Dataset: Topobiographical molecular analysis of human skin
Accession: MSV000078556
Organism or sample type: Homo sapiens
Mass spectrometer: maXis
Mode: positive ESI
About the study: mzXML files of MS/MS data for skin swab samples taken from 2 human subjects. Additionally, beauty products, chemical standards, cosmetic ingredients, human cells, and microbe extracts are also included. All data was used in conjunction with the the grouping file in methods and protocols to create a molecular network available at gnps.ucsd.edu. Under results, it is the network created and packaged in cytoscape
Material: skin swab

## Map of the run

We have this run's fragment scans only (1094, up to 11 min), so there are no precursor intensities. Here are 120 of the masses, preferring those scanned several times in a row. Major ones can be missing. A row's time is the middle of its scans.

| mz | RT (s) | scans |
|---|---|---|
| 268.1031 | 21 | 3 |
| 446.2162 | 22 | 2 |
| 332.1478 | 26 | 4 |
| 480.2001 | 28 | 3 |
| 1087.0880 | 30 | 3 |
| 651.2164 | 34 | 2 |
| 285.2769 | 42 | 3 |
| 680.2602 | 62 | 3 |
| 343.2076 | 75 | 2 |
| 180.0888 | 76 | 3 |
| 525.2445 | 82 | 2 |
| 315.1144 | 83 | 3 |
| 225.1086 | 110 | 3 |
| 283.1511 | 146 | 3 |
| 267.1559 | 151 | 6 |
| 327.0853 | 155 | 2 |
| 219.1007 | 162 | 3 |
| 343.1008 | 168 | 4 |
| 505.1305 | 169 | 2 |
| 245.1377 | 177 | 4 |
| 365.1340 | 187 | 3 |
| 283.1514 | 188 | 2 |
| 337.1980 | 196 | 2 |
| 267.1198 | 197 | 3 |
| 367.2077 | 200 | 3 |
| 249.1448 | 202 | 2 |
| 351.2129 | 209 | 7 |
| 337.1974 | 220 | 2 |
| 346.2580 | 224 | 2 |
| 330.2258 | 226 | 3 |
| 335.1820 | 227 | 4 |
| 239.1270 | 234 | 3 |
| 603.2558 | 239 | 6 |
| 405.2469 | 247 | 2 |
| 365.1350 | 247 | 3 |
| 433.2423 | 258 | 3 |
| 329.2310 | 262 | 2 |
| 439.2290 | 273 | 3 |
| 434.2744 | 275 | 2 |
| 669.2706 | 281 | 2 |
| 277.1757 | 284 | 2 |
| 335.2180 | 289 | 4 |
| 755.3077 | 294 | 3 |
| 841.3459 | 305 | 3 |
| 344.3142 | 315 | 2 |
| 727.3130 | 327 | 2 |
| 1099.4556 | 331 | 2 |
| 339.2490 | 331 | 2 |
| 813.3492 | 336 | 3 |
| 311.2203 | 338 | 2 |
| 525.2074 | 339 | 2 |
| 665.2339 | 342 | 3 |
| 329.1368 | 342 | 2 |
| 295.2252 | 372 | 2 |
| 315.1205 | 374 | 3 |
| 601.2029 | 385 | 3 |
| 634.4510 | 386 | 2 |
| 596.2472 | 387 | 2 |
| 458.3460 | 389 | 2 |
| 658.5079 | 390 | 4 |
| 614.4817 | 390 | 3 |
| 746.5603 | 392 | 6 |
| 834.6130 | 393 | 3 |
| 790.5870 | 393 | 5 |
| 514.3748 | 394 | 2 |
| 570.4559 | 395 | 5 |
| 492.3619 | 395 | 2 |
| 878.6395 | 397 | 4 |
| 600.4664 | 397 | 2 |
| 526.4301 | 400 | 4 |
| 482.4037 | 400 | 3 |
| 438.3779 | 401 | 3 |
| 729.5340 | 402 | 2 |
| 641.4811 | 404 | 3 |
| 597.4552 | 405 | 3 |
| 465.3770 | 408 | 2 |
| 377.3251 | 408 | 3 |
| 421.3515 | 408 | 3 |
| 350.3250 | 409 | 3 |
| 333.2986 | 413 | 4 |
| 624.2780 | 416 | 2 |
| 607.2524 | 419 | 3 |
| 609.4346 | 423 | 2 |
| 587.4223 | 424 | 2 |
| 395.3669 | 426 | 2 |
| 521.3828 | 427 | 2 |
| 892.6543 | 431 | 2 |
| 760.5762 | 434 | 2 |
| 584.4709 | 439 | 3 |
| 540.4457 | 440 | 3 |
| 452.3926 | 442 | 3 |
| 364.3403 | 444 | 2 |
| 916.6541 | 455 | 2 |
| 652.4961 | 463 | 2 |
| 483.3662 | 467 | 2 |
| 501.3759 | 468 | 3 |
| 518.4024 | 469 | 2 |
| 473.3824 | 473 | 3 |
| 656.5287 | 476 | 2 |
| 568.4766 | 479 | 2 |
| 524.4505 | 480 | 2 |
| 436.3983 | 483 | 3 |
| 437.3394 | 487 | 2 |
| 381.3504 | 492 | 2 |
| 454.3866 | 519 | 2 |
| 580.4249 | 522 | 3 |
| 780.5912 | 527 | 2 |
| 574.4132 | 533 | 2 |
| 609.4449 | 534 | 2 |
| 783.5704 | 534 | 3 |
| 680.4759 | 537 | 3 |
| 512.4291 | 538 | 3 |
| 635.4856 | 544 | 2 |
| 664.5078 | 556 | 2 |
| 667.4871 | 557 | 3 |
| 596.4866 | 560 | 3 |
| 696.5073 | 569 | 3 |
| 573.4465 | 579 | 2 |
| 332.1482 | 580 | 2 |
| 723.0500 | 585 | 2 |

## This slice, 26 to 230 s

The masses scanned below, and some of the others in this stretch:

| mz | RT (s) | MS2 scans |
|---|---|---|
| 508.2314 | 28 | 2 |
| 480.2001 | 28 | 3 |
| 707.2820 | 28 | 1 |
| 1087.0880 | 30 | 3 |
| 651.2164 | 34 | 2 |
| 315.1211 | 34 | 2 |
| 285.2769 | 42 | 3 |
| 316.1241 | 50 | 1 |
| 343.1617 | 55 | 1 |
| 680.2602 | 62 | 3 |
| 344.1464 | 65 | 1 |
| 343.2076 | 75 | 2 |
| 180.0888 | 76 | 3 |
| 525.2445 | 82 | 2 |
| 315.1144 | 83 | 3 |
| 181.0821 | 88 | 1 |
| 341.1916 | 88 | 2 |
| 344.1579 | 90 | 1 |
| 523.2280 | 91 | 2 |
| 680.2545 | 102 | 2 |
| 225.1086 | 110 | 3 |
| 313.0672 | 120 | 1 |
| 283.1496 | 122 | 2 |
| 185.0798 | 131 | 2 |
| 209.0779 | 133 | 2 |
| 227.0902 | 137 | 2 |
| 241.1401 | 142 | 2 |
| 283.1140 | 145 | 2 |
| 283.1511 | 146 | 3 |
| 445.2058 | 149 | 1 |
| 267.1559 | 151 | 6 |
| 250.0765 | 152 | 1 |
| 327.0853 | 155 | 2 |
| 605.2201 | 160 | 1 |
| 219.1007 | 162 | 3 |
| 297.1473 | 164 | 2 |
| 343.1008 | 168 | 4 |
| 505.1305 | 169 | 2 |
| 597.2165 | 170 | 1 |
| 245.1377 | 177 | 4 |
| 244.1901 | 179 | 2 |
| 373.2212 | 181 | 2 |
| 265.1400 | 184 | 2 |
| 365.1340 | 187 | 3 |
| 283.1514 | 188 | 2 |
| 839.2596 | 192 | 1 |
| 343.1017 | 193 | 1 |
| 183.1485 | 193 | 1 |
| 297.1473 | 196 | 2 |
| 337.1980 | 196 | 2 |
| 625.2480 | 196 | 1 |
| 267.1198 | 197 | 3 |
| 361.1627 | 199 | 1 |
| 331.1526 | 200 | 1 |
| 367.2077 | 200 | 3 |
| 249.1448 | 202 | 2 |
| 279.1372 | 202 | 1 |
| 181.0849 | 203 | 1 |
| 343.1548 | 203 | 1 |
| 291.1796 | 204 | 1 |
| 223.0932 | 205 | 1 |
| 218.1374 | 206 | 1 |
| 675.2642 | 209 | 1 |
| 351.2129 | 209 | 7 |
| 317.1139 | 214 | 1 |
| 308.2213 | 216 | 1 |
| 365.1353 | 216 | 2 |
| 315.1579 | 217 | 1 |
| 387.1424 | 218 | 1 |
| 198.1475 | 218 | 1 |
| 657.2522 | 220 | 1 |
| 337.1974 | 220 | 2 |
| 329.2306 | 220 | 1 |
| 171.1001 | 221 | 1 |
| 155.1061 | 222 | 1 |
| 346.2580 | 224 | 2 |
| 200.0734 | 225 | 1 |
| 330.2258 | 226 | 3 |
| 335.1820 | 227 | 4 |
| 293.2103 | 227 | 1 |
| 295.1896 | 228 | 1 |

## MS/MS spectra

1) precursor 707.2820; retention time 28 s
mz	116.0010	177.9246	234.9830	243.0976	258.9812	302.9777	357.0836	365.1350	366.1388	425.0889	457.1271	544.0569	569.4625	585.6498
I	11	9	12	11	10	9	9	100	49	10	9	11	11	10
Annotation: Tentatively Di(propylene glycol) dibenzoate, CC(COCC(C)OC(=O)c1ccccc1)OC(=O)c1ccccc1 (C20H22O5, [2M+Na]+). Another ion of the same compound would help confirm this.

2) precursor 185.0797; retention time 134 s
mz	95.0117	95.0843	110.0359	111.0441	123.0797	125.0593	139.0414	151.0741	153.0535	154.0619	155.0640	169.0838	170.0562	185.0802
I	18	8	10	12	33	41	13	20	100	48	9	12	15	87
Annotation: The ion is C9H13O4+. Class: Phenols. May be an in-source fragment.

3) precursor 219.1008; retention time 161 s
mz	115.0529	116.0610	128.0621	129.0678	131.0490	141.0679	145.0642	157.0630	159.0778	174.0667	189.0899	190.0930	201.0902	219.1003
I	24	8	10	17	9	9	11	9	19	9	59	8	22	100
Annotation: The ion is C13H15O3+. May be an in-source fragment.

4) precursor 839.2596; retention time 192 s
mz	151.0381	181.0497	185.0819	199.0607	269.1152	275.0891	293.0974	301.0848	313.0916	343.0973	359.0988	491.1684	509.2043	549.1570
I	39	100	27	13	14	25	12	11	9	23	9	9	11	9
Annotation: Ion C38H47O21+, likely [M+H]+ of C38H46O21; structure open. Class: Tannins. This scan alone may not settle the call.

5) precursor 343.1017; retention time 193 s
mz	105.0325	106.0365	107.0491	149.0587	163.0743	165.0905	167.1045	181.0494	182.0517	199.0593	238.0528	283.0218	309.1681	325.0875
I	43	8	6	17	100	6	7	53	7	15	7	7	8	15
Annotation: Losses from the precursor: H2O to 325.0875, C6H10O5 to 181.0494. Ion C15H19O9+, likely [M+H-H2O]+ of C15H20O10; structure open. This scan alone may not settle the call.
Chance of each structure for C15H20O10 [M+H-H2O]+:
- COc1cc(C(=O)OCC2OC(O)C(O)C(O)C2O)cc(OC)c1O: 0.42
- Benzoic acid + 1O, 2MeO, O-Hex, COc1cc(C(=O)OC2OC(CO)C(O)C(O)C2O)cc(OC)c1O: 0.08
- COc1cc(C(=O)OC2C(O)OC(CO)C(O)C2O)cc(OC)c1O: 0.04
- COc1cc(C(=O)OCC(O)C(O)C(O)C(O)C=O)cc(OC)c1O (in silico): 0.03
- none of these: 0.43

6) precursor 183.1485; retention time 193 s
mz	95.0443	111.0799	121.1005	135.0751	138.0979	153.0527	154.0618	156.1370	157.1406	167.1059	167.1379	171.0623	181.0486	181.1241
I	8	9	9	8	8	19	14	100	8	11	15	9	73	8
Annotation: Losses from the precursor: HCN to 156.1370. Ion formula probably C10H19N2O+. This scan alone may not settle the call.

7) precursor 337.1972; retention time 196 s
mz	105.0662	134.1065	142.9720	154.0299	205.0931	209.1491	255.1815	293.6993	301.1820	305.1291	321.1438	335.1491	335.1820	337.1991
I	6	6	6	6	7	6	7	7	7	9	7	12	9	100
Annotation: Ion formula probably C17H30NaO5+. The call may need more than this one scan.

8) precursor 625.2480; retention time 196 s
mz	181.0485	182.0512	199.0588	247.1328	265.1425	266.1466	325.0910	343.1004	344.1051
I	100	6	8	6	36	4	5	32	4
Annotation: [M+H]+ of C30H40O14; a weak lead is COc1cc(C(=O)OCC2OC(OC3CC4(C)COC(C)(C3)C4(O)C=CC(C)=CC(=O)O)C(O)C(O)C2O)cc(OC)c1O or something close to it.

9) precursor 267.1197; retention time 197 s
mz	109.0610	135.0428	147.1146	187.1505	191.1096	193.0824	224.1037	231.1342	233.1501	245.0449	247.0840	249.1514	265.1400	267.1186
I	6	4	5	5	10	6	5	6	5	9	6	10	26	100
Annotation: Ion formula probably C14H19O5+. This scan alone may not settle the call.

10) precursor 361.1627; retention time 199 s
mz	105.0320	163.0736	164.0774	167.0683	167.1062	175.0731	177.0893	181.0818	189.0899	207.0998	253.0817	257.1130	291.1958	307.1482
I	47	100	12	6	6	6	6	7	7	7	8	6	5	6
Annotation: Ion formula probably C20H25O6+.

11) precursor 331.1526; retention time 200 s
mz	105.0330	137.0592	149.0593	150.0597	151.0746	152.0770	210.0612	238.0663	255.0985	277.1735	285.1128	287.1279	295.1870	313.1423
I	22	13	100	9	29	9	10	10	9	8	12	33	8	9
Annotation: Ion C19H23O5+, likely [M+H]+ of C19H22O5; structure open.

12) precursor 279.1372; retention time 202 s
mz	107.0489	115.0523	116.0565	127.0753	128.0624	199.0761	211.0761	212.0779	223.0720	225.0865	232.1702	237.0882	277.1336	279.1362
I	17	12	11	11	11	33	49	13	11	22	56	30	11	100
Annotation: Losses from the precursor: C3H6 to 237.0882, C4H8 to 223.0720, C5H8 to 211.0761. Ion formula probably C19H19O2+. May be an in-source fragment.

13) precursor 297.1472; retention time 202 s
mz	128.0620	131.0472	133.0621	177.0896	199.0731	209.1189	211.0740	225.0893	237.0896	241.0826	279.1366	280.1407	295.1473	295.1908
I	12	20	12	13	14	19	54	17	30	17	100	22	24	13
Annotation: Losses from the precursor: H2O to 279.1366, C4H8 to 241.0826. Ion C19H21O3+, likely [M+H]+ of C19H20O3; structure open. This scan alone may not settle the call.

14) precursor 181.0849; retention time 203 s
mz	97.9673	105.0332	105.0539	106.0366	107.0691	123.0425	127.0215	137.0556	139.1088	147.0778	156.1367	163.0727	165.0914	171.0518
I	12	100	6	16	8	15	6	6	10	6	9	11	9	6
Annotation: Losses from the precursor: H2O to 163.0727. Ion formula probably C10H13O3+.
Chance of each structure for C10H12O3 [M+H]+:
- 2-hydroxypropyl benzoate, CC(O)COC(=O)c1ccccc1: 0.38
- none of these: 0.62

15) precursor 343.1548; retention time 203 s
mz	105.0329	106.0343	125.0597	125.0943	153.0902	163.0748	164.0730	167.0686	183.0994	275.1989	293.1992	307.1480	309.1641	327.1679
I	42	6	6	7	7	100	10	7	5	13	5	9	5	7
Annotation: Likely Di(propylene glycol) dibenzoate, CC(COCC(C)OC(=O)c1ccccc1)OC(=O)c1ccccc1 or a close isomer (C20H22O5, [M+H]+). Class: Benzene and substituted derivatives.
Chance of each structure for C20H22O5 [M+H]+:
- Di(propylene glycol) dibenzoate, CC(COCC(C)OC(=O)c1ccccc1)OC(=O)c1ccccc1: 0.43
- 3-(3-benzoyloxypropoxy)propyl benzoate, O=C(OCCCOCCCOC(=O)c1ccccc1)c1ccccc1: 0.08
- 2-(2-benzoyloxypropoxy)propyl benzoate, CC(COC(=O)c1ccccc1)OCC(C)OC(=O)c1ccccc1: 0.07
- none of these: 0.42

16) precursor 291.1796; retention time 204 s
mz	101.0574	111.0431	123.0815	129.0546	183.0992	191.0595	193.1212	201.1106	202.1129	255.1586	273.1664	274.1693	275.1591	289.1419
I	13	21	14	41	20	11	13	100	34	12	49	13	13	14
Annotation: Losses from the precursor: H2O to 273.1664, 2 H2O to 255.1586. Ion formula probably C14H27O6+.
Chance of each structure for C14H26O6 [M+H]+:
- AA-BD2 linear, O=C(CCCCC(=O)OCCCCO)OCCCCO: 0.08
- bis(2-hydroxybutyl) hexanedioate, CCC(O)COC(=O)CCCCC(=O)OCC(O)CC: 0.04
- none of these: 0.88

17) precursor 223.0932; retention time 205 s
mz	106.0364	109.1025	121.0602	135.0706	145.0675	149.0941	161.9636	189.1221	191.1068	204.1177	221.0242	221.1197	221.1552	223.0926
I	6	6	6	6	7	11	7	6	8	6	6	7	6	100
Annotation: Losses from the precursor: C2H2O3 to 149.0941. The ion is C10H16NaO4+. Another ion of the same compound would help confirm this.

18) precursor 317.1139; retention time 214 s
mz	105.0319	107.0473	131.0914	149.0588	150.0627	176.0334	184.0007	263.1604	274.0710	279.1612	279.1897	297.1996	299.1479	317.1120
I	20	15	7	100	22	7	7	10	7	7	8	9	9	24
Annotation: Ion C19H18NaO3+, likely [M+Na]+ of C19H18O3; structure open. Another ion of the same compound would help confirm this.

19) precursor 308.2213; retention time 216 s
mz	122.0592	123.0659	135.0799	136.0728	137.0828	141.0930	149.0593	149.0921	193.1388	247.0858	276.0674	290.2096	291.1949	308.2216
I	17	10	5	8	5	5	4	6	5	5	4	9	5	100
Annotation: Losses from the precursor: NH3 to 291.1949, H2O to 290.2096. Ion formula probably C18H30NO3+.

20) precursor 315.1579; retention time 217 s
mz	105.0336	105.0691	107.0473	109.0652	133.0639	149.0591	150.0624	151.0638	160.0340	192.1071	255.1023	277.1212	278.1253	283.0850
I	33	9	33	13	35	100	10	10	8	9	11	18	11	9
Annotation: Ion formula probably C19H23O4+.
Chance of each structure for C19H22O4 [M+H]+:
- Platyphyllonol, O=C(CCc1ccc(O)cc1)CC(O)CCc1ccc(O)cc1: 0.04
- OCCc1ccccc1OCCCc1cc2c(cc1O)CCO2: 0.03
- OCCc1ccc(OCCCc2cc3c(cc2O)CCO3)cc1: 0.03
- none of these: 0.90

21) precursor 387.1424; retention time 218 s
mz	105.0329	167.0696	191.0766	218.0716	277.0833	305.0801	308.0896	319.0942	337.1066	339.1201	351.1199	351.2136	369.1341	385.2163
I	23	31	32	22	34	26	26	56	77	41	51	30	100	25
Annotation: Losses from the precursor: 2 H2O to 351.1199. Ion formula probably C21H23O7+.

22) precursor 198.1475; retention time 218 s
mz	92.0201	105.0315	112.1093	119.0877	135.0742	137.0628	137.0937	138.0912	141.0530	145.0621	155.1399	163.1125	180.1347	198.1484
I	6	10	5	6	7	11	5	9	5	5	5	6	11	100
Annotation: Losses from the precursor: H2O to 180.1347, HNCO to 155.1399. Ion formula probably C11H20NO2+. This scan alone may not settle the call.

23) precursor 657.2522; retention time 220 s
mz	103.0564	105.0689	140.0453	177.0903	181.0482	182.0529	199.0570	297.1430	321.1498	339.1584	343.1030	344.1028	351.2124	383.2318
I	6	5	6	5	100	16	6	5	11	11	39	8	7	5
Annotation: Ion formula probably C34H41O13+.

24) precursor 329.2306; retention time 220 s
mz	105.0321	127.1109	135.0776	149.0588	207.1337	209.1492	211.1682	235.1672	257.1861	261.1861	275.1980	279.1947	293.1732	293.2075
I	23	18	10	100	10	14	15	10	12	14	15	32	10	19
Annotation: Losses from the precursor: 2 H2O to 293.2075, 3 H2O to 275.1980. Ion formula probably C18H33O5+. This scan alone may not settle the call.

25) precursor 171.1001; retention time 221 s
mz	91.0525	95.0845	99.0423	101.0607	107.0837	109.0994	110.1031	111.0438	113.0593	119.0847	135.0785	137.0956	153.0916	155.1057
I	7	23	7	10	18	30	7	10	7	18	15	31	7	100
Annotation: Losses from the precursor: 2 H2O to 135.0785, CH2O2 + H2O to 107.0837. Ion formula probably C9H15O3+. This scan alone may not settle the call.

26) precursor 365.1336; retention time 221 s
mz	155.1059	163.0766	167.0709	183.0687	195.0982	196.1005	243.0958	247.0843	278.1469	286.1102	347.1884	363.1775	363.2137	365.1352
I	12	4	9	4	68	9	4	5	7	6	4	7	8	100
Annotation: [M+Na]+ of C20H22O5; a weak lead is Di(propylene glycol) dibenzoate, CC(COCC(C)OC(=O)c1ccccc1)OC(=O)c1ccccc1 or something close to it. Another ion of the same compound would help confirm this.

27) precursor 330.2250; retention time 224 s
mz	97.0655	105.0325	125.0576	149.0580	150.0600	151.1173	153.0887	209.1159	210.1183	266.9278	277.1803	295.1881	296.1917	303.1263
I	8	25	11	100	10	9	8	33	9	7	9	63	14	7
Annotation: Losses from the precursor: H2O + NH3 to 295.1881. Ion formula probably C17H32NO5+.

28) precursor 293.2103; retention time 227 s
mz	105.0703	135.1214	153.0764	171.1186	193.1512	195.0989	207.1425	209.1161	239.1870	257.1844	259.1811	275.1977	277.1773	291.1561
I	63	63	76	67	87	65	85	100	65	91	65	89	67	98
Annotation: Losses from the precursor: H2O to 275.1977. The ion is C18H29O3+. This scan alone may not settle the call.

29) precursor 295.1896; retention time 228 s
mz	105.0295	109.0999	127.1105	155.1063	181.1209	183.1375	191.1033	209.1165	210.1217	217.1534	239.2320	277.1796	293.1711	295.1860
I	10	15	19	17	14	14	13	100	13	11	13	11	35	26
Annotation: Losses from the precursor: H2O to 277.1796. Ion formula probably C17H27O4+.

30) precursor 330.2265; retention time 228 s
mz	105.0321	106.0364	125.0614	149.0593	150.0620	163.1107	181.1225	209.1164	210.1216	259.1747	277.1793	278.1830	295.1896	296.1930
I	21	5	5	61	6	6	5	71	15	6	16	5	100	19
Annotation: Ion C17H32NO5+, likely [M+NH4]+ of C17H28O5; structure open.

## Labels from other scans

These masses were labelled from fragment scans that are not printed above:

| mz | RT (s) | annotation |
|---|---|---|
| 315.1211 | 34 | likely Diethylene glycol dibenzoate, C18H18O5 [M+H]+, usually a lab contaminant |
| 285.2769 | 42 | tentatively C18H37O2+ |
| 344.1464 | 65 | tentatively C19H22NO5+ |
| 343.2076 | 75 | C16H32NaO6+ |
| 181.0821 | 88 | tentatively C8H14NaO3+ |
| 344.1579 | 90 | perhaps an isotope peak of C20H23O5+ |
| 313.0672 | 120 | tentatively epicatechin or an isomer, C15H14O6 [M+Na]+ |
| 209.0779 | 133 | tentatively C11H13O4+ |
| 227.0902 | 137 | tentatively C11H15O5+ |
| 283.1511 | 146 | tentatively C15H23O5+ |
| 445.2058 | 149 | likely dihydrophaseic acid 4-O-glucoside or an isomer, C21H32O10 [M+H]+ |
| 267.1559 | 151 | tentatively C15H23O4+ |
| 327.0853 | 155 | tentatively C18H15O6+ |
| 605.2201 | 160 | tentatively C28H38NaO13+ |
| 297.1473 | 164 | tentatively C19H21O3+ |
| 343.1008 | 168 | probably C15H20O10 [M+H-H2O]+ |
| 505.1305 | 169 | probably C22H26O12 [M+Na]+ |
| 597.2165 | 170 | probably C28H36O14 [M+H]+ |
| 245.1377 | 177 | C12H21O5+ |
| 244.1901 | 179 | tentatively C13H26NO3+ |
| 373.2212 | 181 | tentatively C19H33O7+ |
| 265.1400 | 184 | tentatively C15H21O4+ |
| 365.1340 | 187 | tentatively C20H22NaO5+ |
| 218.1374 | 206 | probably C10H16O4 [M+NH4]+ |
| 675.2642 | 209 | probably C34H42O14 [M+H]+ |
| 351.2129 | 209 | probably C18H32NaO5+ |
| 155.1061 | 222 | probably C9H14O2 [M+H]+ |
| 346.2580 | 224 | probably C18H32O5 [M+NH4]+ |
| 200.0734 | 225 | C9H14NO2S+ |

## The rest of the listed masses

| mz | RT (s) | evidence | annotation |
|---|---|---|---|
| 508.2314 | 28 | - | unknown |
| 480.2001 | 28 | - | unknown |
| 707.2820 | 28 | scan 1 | tentatively Di(propylene glycol) dibenzoate, C20H22O5 [2M+Na]+, usually a lab contaminant |
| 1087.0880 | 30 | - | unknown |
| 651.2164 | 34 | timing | probably [2M+Na]+ of the molecule that gives 315.1211 (likely Diethylene glycol dibenzoate), usually a lab contaminant |
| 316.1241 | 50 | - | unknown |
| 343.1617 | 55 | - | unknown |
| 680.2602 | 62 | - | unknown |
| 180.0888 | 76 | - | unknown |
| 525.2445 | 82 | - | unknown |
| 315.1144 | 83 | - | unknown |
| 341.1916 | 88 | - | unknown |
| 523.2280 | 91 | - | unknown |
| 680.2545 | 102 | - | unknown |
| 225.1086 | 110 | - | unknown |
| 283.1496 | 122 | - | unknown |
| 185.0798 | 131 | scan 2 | C9H13O4+ |
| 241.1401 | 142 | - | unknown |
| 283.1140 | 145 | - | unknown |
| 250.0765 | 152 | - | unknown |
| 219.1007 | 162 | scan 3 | C13H15O3+ |
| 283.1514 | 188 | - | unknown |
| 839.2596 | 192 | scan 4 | probably C38H46O21 [M+H]+ |
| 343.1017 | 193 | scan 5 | probably C15H20O10 [M+H-H2O]+ |
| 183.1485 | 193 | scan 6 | tentatively C10H19N2O+ |
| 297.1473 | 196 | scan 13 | probably C19H20O3 [M+H]+ |
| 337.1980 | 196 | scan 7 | tentatively C17H30NaO5+ |
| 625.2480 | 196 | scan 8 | tentatively COc1cc(C(=O)OCC2OC(OC3CC4(C)COC(C)(C3)C4(O)C=CC(C)=CC(=O)O)C(O)C(O)C2O)cc(OC)c1O or an isomer, C30H40O14 [M+H]+ |
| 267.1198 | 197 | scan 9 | tentatively C14H19O5+ |
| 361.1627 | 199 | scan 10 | tentatively C20H25O6+ |
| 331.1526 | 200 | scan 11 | probably C19H22O5 [M+H]+ |
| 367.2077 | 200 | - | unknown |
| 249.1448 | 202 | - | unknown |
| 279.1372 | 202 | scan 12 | tentatively C19H19O2+ |
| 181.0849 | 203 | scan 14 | tentatively C10H13O3+ |
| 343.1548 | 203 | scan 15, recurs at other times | likely Di(propylene glycol) dibenzoate or an isomer, C20H22O5 [M+H]+, usually a lab contaminant (perhaps background, or a peak's tail) |
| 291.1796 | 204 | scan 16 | tentatively C14H27O6+ |
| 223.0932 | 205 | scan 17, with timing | probably [M+Na]+ of the molecule that gives 218.1374 (C10H16O4) |
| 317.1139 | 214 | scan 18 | probably C19H18O3 [M+Na]+ |
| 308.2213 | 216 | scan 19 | tentatively C18H30NO3+ |
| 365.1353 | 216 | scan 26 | tentatively Di(propylene glycol) dibenzoate or an isomer, C20H22O5 [M+Na]+, usually a lab contaminant |
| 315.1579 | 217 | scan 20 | tentatively C19H23O4+ |
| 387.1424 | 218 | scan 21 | tentatively C21H23O7+ |
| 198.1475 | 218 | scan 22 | tentatively C11H20NO2+ |
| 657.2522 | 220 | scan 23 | tentatively C34H41O13+ |
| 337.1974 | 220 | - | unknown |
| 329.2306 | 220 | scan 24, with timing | probably [M+H]+ of the molecule that gives 346.2580 (C18H32O5) |
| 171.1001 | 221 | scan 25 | tentatively C9H15O3+ |
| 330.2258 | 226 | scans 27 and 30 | probably C17H28O5 [M+NH4]+ |
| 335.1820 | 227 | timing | probably [M+Na]+ of the molecule that gives 330.2258 (C17H28O5) |
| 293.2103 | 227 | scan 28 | probably C18H29O3+ |
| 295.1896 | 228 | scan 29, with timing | probably [M+H-H2O]+ of the molecule that gives 330.2258 (C17H28O5) |

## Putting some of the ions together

- At 34 s, 2 masses probably come from one molecule, likely Diethylene glycol dibenzoate (C18H18O5), usually a lab contaminant: 315.1211 [M+H]+ and 651.2164 [2M+Na]+.
- At 206 s, 2 masses probably come from one molecule, C10H16O4: 218.1374 [M+NH4]+ and 223.0932 [M+Na]+.
- At 224 s, 2 masses probably come from one molecule, C18H32O5: 346.2580 [M+NH4]+ and 329.2306 [M+H]+.
- At 226 s, 3 masses probably come from one molecule, C17H28O5: 330.2258 [M+NH4]+, 335.1820 [M+Na]+ and 295.1896 [M+H-H2O]+.